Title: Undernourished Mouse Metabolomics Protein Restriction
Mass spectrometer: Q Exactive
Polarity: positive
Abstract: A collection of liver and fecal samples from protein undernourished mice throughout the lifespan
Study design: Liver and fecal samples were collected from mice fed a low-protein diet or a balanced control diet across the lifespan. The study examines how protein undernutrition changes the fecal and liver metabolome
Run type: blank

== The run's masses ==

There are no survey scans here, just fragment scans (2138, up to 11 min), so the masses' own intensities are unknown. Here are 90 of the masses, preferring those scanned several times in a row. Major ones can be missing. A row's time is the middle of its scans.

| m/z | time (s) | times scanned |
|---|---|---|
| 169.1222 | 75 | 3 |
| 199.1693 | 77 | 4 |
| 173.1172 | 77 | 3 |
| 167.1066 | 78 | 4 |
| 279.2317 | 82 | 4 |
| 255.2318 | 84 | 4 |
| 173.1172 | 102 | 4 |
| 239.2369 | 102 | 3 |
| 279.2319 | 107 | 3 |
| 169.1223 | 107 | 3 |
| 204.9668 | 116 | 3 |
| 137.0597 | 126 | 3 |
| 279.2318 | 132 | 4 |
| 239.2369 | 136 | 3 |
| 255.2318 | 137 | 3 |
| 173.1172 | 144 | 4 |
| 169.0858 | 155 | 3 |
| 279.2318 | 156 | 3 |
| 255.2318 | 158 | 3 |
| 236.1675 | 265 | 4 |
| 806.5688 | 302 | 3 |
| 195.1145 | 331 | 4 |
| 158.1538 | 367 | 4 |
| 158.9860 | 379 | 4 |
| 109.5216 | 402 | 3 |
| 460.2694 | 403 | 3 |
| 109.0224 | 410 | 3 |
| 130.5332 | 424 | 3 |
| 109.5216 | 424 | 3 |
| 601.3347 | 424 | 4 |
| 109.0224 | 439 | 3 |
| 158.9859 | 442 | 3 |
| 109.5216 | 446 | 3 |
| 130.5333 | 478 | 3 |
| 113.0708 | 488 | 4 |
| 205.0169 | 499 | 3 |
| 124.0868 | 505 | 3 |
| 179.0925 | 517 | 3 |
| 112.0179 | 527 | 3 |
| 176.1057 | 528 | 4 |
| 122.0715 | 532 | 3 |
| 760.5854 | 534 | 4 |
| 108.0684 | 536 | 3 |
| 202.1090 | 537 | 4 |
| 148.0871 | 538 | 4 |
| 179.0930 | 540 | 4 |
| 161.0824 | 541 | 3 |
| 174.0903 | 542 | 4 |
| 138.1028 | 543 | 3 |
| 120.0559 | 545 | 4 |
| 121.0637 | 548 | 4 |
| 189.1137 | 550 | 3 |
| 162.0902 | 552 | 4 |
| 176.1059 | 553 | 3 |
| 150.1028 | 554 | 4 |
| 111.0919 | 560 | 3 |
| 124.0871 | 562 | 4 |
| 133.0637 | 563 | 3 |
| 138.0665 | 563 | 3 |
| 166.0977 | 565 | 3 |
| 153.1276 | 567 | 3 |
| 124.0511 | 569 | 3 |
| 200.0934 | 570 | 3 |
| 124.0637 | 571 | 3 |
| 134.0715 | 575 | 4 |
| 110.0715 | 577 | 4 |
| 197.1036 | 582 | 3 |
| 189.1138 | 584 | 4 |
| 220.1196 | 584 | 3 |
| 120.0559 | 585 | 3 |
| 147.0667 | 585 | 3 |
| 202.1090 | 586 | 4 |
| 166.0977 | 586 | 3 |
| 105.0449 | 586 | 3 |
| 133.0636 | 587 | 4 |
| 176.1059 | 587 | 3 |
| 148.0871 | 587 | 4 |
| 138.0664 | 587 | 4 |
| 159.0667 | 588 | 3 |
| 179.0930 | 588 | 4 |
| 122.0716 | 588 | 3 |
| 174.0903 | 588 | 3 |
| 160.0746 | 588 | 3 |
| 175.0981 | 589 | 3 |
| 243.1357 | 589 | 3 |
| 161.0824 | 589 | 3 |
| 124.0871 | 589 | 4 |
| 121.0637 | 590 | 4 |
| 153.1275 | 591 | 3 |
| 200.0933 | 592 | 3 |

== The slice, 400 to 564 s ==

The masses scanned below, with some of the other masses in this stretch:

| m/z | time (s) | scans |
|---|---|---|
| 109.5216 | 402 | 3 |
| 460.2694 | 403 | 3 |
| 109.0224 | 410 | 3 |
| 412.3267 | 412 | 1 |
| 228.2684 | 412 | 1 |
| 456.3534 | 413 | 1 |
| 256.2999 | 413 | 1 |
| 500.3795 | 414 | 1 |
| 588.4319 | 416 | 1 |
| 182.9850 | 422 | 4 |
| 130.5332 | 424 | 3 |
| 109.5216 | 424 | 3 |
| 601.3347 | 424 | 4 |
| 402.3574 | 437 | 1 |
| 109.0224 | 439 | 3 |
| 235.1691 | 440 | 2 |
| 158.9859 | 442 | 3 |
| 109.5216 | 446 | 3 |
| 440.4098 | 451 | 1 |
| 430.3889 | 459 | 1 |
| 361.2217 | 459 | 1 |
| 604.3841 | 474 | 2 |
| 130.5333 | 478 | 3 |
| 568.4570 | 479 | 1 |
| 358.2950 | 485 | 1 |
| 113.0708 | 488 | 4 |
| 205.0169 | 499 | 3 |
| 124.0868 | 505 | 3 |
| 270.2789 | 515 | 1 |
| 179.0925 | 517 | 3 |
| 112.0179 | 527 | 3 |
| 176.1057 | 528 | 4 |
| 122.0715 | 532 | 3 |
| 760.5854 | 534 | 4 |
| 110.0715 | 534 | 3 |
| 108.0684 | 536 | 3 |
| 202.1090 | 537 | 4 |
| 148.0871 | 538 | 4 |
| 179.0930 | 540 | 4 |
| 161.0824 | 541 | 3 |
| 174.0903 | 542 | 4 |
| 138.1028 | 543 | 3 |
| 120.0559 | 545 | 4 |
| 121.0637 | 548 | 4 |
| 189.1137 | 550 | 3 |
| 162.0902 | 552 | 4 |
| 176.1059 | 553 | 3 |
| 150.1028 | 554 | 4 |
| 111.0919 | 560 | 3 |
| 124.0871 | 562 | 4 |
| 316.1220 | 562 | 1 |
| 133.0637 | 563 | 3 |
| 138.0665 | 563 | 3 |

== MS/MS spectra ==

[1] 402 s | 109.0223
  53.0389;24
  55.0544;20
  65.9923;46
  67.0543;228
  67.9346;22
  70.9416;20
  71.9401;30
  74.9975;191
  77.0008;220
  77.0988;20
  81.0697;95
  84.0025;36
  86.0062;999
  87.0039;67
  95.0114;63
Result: No formula scored well. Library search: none.

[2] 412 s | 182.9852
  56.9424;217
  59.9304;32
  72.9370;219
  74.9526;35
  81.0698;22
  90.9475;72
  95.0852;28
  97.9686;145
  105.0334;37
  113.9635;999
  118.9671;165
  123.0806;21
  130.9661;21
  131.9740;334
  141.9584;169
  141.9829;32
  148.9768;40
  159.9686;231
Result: Reads as inorganic or metal-containing ion.

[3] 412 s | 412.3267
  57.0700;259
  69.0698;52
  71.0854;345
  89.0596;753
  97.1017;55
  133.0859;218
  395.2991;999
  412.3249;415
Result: Ion C20H46NO7+, likely [M+NH4]+ of C20H42O7; structure open. Likely class: Organooxygen compounds.
Ranked candidates for C20H42O7 [M+NH4]+: CCCCCCCCOCCOCCOCCOCCOCCOCCO 47%; CCCCC(CC)COCCOCCOCCOCCOCCOCCO 4%; other 49%

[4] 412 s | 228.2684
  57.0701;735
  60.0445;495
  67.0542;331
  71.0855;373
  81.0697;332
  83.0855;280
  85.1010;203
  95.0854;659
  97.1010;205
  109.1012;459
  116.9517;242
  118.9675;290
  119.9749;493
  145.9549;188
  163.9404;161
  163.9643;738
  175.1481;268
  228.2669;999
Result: Ion formula C15H34N+; adduct and structure open.

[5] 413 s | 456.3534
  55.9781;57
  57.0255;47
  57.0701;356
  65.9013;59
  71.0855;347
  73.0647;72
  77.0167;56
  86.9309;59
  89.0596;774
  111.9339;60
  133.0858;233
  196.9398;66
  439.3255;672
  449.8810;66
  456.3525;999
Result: Assigned ions: 439.3255 C22H47O8+, 89.0596 C4H9O2+, 57.0701 C4H9+. Ion C22H50NO8+, likely [M+NH4]+ of C22H46O8; structure open. Likely class: Organooxygen compounds.
Ranked candidates for C22H46O8 [M+NH4]+: CCCCCCCCOCCOCCOCCOCCOCCOCCOCCO 47%; CCCCC(CC)COCCOCCOCCOCCOCCOCCOCCO 9%; other 44%

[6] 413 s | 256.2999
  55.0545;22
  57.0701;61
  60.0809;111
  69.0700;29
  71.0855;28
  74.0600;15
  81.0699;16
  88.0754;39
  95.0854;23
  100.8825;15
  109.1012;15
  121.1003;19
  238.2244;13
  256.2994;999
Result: Ion formula C17H38N+; adduct and structure open.

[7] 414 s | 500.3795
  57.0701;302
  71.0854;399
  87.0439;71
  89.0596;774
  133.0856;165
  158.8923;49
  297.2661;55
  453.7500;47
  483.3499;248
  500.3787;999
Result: Fragment formulas: 89.0596 C4H9O2+, 71.0854 C5H11+, 57.0701 C4H9+. Ion C24H54NO9+, likely [M+NH4]+ of C24H50O9; structure open.

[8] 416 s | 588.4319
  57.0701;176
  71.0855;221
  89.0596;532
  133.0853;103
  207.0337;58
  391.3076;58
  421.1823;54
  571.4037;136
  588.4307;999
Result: Ion C28H62NO11+, likely [M+NH4]+ of C28H58O11; structure open. Likely class: Organooxygen compounds.
Ranked candidates for C28H58O11 [M+NH4]+: CCCCCCCCOCCOCCOCCOCCOCCOCCOCCOCCOCCOCCO 46%; other 54%

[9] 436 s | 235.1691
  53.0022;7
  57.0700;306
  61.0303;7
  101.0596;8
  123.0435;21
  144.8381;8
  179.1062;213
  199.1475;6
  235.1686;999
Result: Peaks explained: 179.1062 C11H15O2+, 123.0435 C7H7O2+, 57.0700 C4H9+. Ion formula C15H23O2+; adduct and structure open.

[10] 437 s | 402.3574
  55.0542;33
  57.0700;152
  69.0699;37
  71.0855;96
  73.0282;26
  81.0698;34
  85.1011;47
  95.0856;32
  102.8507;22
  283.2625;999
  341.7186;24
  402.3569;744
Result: Ion formula C23H48NO4+; adduct and structure open.

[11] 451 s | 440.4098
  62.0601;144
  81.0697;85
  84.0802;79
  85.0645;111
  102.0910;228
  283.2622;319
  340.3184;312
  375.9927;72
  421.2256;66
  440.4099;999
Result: Ion C27H54NO3+, likely [M+H]+ of C27H53NO3; structure open. Likely class: Fatty Acyls.
Ranked candidates for C27H53NO3 [M+H]+: CCCCCCCCCCCCCCCC(=O)OCCN1C(C)(C)CC(O)CC1(C)C (in silico) 20%; other 80%

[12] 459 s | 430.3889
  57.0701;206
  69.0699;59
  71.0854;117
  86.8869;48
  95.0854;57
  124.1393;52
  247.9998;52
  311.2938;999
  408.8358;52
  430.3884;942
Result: Ion formula C25H52NO4+; adduct and structure open. Likely class: Fatty Acyls.
Ranked candidates for C25H52NO4 [M]+: bis(2-hydroxyethyl)-methyl-(2-octadecanoyloxyethyl)azanium, CCCCCCCCCCCCCCCCCC(=O)OCC[N+](C)(CCO)CCO 36%; other 64%

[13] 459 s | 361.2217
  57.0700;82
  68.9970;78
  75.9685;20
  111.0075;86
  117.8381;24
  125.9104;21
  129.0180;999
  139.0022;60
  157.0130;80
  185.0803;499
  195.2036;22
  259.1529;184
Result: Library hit: Tributyl citrate; C18H32O7; [M+H]+; CCCCOC(=O)CC(O)(CC(=O)OCCCC)C(=O)OCCCC. (Organic acids and derivatives > Carboxylic acids and derivatives)

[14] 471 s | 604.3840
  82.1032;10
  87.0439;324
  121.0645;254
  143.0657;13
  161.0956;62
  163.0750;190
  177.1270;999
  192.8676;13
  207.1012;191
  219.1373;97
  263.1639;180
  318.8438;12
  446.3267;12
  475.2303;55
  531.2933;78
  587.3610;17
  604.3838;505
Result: Ion formula C34H54NO8+; adduct and structure open. Likely class: Benzene and substituted derivatives.

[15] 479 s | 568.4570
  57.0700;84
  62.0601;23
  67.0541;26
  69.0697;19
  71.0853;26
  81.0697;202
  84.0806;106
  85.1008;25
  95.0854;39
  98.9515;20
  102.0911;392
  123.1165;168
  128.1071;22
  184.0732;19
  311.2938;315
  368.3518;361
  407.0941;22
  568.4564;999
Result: Ion formula C33H62NO6+; adduct and structure open. Likely class: Fatty Acyls.

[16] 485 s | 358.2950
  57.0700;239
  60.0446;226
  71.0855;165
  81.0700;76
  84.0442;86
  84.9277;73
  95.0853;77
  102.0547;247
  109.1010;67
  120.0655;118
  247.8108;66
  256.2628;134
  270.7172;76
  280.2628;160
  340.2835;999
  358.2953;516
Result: Assigned product ions: 340.2835 C20H38NO3+, 102.0547 C4H8NO2+, 60.0446 C2H6NO+, 57.0700 C4H9+. Ion formula C20H40NO4+; adduct and structure open.

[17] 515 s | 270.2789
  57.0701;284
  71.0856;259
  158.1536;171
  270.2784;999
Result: Ion C17H36NO+, likely [M+H]+ of C17H35NO; structure open.
Ranked candidates for C17H35NO [M+H]+: N,N-bis(2-ethylhexyl)formamide, CCCCC(CC)CN(C=O)CC(CC)CCCC 28%; N,N-dioctylformamide, CCCCCCCCN(C=O)CCCCCCCC 6%; N-octylnonanamide, CCCCCCCCNC(=O)CCCCCCCC 4%; other 62%

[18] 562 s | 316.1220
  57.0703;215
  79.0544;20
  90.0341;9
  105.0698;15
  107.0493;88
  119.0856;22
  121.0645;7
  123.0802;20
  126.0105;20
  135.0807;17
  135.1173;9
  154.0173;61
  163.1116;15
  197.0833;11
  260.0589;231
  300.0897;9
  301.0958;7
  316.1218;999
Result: Losses: C4H8 (butene) to 260.0589. [M+H]+, C17H18ClN3O, Cc1cc(-n2nc3ccc(Cl)cc3n2)c(O)c(C(C)(C)C)c1, Bumetrizole [level 2]. Class: Organoheterocyclic compounds / Azoles.

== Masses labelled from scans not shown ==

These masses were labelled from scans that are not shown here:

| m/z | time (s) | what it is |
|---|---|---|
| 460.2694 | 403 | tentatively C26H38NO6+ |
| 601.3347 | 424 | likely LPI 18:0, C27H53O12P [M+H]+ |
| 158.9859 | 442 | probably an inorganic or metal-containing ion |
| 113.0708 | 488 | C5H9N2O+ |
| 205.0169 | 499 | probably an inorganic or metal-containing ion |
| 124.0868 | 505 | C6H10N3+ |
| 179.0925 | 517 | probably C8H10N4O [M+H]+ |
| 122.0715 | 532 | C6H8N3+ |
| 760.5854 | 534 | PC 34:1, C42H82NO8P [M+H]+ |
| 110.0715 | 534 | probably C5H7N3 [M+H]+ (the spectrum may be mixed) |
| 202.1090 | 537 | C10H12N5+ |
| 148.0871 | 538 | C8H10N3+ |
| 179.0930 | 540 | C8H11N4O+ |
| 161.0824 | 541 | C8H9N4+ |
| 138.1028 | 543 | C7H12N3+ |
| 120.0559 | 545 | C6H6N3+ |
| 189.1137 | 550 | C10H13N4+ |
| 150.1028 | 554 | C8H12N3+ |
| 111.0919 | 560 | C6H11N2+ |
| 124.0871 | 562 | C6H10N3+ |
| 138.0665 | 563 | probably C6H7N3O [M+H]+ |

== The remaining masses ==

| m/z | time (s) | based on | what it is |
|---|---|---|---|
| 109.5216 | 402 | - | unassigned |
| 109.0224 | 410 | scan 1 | unassigned |
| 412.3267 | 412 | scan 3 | probably C20H42O7 [M+NH4]+, in a PEG-type series, so probably a contaminant |
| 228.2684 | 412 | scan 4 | probably C15H34N+ |
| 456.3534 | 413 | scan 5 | probably C22H46O8 [M+NH4]+, in a PEG-type series, so probably a contaminant |
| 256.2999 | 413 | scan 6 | C17H38N+ |
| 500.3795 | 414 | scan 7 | probably C24H50O9 [M+NH4]+, in a PEG-type series, so probably a contaminant |
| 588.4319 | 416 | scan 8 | probably C28H58O11 [M+NH4]+, in a PEG-type series, so probably a contaminant |
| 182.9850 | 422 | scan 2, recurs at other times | probably an inorganic or metal-containing ion (perhaps background, or a peak's tail) |
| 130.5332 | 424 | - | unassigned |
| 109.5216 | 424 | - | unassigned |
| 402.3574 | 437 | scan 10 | C23H48NO4+ |
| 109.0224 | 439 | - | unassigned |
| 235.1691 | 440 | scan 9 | C15H23O2+ |
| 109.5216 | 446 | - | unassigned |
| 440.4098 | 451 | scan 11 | probably C27H53NO3 [M+H]+ |
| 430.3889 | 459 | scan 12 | C25H52NO4+ |
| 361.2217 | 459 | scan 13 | putatively Tributyl citrate, C18H32O7 [M+H]+, usually a lab contaminant |
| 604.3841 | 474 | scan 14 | C34H54NO8+ |
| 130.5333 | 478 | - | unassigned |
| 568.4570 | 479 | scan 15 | C33H62NO6+ |
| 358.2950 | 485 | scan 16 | C20H40NO4+ |
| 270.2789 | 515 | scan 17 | probably C17H35NO [M+H]+ |
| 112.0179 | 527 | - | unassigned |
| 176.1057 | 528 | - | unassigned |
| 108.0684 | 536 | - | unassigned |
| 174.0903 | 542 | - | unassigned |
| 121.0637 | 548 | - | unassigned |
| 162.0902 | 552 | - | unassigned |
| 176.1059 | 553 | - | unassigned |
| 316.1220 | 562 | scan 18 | putatively Bumetrizole, C17H18ClN3O [M+H]+, usually a lab contaminant |
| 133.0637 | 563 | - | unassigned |